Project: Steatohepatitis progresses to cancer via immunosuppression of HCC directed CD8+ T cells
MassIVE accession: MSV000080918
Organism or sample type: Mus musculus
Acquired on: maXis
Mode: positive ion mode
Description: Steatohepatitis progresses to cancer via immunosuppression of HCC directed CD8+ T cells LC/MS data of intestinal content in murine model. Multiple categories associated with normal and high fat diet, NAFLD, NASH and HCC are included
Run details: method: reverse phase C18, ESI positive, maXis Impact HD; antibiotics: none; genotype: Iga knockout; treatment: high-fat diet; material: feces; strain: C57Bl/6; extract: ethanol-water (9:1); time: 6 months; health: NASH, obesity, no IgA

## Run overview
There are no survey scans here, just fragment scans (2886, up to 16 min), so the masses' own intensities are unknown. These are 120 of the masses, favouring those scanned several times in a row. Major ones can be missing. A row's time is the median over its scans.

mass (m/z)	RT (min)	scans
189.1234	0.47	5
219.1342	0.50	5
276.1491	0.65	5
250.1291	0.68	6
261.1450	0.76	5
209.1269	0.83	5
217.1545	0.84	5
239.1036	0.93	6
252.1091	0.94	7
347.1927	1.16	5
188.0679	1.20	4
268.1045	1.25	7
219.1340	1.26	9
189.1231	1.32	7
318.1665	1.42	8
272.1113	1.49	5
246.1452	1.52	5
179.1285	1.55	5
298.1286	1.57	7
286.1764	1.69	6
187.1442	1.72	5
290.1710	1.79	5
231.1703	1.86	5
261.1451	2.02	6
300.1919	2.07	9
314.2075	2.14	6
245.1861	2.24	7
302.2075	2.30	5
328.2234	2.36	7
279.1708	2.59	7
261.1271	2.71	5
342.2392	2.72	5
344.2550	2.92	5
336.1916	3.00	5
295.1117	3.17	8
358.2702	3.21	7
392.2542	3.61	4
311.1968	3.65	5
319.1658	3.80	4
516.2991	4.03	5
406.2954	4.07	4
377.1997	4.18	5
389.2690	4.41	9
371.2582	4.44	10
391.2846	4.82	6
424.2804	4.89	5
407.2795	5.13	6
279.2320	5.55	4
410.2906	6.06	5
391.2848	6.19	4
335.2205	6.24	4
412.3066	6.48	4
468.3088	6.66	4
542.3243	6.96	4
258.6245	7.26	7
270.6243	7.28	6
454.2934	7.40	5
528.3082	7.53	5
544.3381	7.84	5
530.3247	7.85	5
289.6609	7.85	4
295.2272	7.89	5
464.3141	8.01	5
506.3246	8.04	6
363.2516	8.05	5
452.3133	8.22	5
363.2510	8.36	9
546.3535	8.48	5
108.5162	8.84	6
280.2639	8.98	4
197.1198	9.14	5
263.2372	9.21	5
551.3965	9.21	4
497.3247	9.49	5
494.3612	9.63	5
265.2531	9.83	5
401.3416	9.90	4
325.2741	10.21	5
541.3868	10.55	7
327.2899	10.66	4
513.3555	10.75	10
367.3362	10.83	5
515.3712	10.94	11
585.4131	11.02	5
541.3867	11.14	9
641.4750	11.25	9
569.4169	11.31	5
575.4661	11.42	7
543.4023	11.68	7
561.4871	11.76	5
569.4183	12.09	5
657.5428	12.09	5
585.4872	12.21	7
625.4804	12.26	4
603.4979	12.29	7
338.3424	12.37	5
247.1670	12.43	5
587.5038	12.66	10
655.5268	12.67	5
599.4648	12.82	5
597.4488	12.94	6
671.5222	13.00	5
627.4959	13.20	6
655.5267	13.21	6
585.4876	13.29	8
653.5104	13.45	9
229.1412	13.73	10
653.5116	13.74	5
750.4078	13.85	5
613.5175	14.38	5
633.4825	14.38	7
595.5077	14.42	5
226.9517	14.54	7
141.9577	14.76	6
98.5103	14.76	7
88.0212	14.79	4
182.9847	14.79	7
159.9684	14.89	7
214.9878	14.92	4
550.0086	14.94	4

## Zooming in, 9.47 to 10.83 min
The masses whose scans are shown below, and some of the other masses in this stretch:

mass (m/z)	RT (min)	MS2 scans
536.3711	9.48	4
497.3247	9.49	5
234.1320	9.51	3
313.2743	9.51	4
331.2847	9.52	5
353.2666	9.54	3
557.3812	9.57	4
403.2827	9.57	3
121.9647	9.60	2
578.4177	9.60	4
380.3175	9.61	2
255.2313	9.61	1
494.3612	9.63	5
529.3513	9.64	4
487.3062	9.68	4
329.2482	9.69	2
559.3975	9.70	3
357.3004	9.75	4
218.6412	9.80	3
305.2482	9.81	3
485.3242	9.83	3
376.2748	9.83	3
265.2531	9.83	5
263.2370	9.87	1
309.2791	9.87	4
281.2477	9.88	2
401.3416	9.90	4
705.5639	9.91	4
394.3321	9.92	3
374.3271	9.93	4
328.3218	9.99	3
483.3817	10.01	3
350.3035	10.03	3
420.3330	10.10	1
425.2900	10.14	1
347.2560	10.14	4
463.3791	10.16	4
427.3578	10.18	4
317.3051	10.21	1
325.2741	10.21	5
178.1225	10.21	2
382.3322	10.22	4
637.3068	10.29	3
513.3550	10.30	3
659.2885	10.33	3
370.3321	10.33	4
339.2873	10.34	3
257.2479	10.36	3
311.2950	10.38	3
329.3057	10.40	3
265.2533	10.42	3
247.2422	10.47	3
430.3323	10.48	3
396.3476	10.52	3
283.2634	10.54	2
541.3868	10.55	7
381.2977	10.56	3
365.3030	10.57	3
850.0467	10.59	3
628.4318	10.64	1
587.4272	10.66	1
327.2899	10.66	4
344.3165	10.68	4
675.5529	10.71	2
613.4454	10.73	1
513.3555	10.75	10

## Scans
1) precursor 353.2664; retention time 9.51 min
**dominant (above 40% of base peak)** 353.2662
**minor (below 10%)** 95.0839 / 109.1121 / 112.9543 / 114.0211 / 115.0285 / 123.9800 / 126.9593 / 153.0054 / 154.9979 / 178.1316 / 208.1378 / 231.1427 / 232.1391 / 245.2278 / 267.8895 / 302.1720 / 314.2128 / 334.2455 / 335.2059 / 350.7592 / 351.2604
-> Ion formula C19H38NaO4+; adduct and structure open. Another ion of the same compound would help confirm this.

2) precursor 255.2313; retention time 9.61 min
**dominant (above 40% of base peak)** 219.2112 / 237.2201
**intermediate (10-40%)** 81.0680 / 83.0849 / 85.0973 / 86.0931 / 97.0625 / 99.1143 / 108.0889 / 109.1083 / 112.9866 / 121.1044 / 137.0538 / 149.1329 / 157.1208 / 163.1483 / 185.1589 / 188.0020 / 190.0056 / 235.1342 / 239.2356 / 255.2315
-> Ion formula C16H31O2+; adduct and structure open. This scan alone may not settle the call. Much of the strong signal is not assigned to this ion.

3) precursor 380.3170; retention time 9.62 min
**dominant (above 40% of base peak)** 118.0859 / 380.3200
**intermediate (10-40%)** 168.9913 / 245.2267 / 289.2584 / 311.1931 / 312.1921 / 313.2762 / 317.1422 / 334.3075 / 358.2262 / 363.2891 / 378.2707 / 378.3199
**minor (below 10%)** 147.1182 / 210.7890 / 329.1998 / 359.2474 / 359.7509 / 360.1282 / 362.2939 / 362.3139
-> Neutral losses: NH3 to 363.2891. By mass alone: 118.0859 C5H12NO2+. Formula: undetermined. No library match.

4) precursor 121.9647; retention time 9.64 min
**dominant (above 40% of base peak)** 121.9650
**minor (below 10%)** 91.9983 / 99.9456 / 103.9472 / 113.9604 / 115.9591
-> Likely inorganic or metal-containing ion. Confidence 0.65.

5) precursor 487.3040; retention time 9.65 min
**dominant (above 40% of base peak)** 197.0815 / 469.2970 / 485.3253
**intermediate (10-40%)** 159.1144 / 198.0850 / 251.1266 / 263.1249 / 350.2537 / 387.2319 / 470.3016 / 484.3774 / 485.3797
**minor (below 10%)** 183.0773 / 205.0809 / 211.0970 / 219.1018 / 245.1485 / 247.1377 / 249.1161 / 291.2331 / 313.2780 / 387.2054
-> Tentative composition C29H43O6+. This scan alone may not settle the call.

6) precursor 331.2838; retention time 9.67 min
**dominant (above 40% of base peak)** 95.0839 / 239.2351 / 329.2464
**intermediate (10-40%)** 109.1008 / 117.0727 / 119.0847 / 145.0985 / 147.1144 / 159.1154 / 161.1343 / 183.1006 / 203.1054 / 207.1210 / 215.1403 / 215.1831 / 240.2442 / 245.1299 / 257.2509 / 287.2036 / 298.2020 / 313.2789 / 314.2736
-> Ion formula C19H39O4+; adduct and structure open. This scan alone may not settle the call. Much of the strong signal is not assigned to this ion.

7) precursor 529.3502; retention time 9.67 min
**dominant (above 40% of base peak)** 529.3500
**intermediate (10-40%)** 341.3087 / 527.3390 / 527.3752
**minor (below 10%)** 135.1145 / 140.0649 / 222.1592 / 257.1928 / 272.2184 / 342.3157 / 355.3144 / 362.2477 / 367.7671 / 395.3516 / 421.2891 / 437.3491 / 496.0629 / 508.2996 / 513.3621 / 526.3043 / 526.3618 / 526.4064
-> Tentative composition C30H50NaO6+. This scan alone may not settle the call.

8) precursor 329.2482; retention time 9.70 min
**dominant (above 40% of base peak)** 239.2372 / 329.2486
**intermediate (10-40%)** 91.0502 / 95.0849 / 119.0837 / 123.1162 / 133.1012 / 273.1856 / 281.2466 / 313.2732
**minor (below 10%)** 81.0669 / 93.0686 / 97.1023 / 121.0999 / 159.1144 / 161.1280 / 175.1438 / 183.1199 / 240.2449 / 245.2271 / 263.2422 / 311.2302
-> By mass alone: 123.1162 C9H15+, 95.0849 C7H11+. Formula: undetermined. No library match.

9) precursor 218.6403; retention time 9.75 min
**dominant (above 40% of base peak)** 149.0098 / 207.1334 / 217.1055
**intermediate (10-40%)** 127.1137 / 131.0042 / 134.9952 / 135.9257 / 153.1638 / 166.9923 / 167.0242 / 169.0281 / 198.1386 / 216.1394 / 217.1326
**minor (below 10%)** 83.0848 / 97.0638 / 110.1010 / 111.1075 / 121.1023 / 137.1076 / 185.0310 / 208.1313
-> Formula: undetermined. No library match.

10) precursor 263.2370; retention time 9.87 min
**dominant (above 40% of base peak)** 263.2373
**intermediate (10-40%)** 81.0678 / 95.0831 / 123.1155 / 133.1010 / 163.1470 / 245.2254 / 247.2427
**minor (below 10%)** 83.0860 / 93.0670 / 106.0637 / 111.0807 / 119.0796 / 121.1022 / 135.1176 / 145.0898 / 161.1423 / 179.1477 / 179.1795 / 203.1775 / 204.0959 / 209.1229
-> Neutral losses: H2O to 245.2254. By mass alone: 163.1470 C12H19+. Formula: undetermined. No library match.

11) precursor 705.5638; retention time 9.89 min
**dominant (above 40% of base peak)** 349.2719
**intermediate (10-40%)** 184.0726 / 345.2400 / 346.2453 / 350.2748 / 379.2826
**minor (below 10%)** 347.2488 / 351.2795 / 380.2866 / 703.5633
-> Candidate ion formulas, none certain: C38H77N2O9+, score 0.10. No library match.

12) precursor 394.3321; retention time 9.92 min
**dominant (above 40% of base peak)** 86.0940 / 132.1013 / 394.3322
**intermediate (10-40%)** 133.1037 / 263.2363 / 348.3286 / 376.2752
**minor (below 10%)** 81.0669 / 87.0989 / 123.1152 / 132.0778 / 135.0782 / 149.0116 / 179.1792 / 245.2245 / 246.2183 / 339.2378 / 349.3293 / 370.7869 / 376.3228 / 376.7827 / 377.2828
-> Tentatively the lipid FA 18:2 amide of leucine (C24H43NO3, [M+H]+). This scan alone may not settle the call. Confidence 0.69.
Peak assignments:
- 132.1013: C6H14NO2+
- 245.2245: C18H29+
- 263.2363: C18H31O+
- 394.3322: precursor

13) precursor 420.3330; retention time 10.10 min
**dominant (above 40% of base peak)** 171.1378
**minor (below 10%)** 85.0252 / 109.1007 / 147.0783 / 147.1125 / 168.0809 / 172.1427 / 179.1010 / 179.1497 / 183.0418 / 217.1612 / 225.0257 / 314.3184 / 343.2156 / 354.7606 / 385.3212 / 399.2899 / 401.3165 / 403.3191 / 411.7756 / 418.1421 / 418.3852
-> Tentatively Triethylene glycol bis(2-ethylhexanoate), CCCCC(CC)C(=O)OCCOCCOCCOC(=O)C(CC)CCCC (C22H42O6, [M+NH4]+). This scan alone may not settle the call. Confidence 0.54.
Candidates for C22H42O6 [M+NH4]+, with the chance of each:
- Triethylene glycol bis(2-ethylhexanoate), CCCCC(CC)C(=O)OCCOCCOCCOC(=O)C(CC)CCCC: 0.54
- something else: 0.46
Peak assignments:
- 171.1378: C10H19O2+

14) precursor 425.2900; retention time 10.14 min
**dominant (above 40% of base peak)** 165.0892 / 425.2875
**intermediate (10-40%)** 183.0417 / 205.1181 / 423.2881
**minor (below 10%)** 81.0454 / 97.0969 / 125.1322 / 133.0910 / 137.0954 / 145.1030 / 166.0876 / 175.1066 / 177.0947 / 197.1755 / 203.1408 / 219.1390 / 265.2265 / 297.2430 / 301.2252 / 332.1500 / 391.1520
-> Elutes with scan 13, and the two masses fit one molecule, C22H42O6, as [M+NH4]+ there and [M+Na]+ here. Without that clue: Tentative composition C24H41O6+. This scan alone may not settle the call.

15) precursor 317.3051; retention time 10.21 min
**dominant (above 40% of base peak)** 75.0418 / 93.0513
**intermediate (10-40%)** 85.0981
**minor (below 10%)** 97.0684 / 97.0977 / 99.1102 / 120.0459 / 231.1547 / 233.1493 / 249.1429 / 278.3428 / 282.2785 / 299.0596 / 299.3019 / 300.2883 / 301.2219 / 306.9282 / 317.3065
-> Ion formula C19H41O3+; adduct and structure open. This scan alone may not settle the call. Much of the strong signal is not assigned to this ion.

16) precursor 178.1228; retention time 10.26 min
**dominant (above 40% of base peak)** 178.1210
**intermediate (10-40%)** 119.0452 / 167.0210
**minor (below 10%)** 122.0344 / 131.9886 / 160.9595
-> Tentative composition C11H16NO+.

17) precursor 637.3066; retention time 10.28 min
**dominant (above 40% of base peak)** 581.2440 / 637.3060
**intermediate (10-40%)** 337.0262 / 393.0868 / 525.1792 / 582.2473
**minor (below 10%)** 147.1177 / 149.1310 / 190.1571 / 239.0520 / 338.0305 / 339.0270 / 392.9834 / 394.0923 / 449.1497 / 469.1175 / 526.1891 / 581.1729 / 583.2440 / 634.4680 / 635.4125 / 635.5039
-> Formula: undetermined. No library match.

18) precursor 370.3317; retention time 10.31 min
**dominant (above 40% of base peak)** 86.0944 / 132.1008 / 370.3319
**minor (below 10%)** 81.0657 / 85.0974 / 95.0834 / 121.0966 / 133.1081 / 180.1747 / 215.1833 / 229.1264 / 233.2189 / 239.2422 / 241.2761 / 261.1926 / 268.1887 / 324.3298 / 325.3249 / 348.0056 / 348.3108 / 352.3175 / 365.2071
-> Ion formula C22H44NO3+; adduct and structure open. This scan alone may not settle the call. Confidence 0.97.
Peak assignments:
- 132.1008: C6H14NO2+
- 370.3319: precursor

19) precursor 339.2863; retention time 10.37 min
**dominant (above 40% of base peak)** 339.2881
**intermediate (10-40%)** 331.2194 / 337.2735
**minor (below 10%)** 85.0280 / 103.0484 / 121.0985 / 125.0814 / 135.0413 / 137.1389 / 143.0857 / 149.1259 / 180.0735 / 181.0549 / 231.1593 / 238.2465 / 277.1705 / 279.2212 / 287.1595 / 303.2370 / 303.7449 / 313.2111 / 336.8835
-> By mass alone: 125.0814 C5H9N4+, 85.0280 C4H5O2+. Formula: undetermined. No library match.

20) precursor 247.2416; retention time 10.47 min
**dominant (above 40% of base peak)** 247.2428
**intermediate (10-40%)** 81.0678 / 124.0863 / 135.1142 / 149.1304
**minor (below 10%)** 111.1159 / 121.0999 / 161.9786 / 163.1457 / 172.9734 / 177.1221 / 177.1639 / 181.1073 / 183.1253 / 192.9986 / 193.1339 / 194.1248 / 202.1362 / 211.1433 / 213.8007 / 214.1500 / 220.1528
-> By mass alone: 111.1159 C8H15+. Formula: undetermined. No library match.

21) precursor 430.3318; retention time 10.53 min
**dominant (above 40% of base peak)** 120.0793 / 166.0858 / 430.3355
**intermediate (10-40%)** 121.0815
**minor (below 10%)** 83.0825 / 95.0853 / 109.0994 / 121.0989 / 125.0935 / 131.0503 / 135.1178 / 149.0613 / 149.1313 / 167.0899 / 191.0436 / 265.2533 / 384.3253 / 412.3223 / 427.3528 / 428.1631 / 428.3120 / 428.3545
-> Ion formula C27H44NO3+; adduct and structure open. This scan alone may not settle the call. Confidence 0.96.
Peak assignments:
- 95.0853: C7H11+
- 120.0793: C8H10N+
- 149.1313: C11H17+
- 166.0858: C9H12NO2+

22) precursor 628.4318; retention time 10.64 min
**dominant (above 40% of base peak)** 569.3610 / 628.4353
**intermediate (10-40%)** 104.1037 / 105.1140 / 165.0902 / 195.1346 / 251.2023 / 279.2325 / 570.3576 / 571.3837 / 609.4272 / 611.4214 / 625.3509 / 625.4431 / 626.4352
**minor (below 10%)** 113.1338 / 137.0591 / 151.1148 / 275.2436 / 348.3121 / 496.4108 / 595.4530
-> By mass alone: 165.0902 C10H13O2+, 137.0591 C8H9O2+. Formula: undetermined. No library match.

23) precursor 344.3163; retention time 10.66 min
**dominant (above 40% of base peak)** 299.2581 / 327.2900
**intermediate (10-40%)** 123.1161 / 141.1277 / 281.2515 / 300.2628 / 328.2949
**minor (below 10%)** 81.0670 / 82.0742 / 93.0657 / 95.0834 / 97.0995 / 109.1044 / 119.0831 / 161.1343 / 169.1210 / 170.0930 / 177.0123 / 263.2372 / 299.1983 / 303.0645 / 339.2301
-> Ion formula C20H42NO3+; adduct and structure open. This scan alone may not settle the call.

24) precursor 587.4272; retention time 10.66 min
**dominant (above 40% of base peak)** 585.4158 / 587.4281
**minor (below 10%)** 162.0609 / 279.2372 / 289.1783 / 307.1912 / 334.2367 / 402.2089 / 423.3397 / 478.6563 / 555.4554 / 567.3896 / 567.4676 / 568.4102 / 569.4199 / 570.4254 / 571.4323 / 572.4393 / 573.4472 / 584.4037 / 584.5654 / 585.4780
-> Tentative composition C34H60NaO6+. This scan alone may not settle the call.

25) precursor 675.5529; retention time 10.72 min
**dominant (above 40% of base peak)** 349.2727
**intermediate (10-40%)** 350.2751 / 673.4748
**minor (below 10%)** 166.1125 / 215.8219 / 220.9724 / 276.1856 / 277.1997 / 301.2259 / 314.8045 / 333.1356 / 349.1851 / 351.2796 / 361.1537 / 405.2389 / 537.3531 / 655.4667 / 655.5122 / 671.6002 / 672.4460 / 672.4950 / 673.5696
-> Candidate ion formulas, none certain: C37H75N2O8+, score 0.09. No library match.

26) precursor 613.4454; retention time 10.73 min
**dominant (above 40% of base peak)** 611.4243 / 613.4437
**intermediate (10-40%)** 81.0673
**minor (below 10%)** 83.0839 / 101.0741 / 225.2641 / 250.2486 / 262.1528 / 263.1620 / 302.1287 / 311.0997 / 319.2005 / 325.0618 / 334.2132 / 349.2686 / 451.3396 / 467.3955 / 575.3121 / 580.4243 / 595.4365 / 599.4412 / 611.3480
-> Tentative composition C38H61O6+. This scan alone may not settle the call.

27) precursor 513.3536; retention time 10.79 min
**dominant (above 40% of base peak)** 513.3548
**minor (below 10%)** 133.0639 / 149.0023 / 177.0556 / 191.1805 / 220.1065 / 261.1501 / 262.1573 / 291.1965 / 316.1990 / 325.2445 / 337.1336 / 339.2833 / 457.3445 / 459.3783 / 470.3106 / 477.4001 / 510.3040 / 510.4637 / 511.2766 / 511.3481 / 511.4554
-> Tentative composition C30H50NaO5+. This scan alone may not settle the call.

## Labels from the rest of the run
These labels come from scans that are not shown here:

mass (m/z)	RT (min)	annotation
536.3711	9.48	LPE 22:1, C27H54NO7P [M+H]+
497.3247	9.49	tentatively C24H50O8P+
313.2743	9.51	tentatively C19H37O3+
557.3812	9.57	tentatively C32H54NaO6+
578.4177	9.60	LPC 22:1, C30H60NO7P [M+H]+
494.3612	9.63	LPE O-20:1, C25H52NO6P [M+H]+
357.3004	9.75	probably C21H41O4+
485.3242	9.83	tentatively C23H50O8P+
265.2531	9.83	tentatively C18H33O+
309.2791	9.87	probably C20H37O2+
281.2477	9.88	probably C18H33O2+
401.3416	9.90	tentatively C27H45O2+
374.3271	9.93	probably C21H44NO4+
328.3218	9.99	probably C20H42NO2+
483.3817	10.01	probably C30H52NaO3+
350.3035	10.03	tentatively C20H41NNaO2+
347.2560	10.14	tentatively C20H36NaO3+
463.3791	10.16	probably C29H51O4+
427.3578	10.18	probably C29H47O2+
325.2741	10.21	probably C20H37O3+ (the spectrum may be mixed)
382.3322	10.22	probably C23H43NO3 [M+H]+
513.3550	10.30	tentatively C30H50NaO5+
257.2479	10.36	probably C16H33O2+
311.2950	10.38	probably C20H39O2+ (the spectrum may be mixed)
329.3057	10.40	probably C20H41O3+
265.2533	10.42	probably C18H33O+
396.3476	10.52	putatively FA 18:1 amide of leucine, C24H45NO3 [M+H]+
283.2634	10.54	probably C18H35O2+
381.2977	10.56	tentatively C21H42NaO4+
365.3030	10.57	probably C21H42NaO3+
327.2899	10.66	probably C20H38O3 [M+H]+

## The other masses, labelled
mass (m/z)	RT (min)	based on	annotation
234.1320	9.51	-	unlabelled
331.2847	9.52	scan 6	probably C19H39O4+ (the spectrum may be mixed)
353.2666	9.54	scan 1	probably C19H38NaO4+
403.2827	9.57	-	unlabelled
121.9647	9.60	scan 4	probably an inorganic or metal-containing ion
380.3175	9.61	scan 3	unlabelled
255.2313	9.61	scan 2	probably C16H31O2+ (the spectrum may be mixed)
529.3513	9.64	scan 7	tentatively C30H50NaO6+
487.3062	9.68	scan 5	tentatively C29H43O6+
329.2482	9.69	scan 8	unlabelled
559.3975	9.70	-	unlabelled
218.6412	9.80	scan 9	unlabelled
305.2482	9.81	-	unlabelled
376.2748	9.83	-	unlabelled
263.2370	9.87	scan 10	unlabelled
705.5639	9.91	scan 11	unlabelled
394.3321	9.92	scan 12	tentatively FA 18:2 amide of leucine, C24H43NO3 [M+H]+
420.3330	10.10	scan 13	tentatively Triethylene glycol bis(2-ethylhexanoate), C22H42O6 [M+NH4]+, usually a lab contaminant
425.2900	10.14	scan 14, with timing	tentatively C24H41O6+, though it may just be [M+Na]+ of the molecule that gives 420.3330 (tentatively Triethylene glycol bis(2-ethylhexanoate)), usually a lab contaminant
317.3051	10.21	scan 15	probably C19H41O3+ (the spectrum may be mixed)
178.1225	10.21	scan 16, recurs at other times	tentatively C11H16NO+ (perhaps background, or a peak's tail)
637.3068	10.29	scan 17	unlabelled
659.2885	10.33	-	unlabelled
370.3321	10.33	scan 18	probably C22H44NO3+
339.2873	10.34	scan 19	unlabelled
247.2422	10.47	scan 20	unlabelled
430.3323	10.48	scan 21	probably C27H44NO3+
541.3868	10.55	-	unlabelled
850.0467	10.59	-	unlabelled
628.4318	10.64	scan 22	unlabelled
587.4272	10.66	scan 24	tentatively C34H60NaO6+
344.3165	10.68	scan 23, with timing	probably [M+NH4]+ of the molecule that gives 327.2899 (C20H38O3)
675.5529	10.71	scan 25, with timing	probably [2M+Na]+ of the molecule that gives 327.2899 (C20H38O3)
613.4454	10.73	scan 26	tentatively C38H61O6+
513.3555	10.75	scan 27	tentatively C30H50NaO5+

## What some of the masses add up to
- At 10.66 min, 3 masses probably come from one molecule, C20H38O3: 327.2899 [M+H]+, 344.3165 [M+NH4]+ and 675.5529 [2M+Na]+.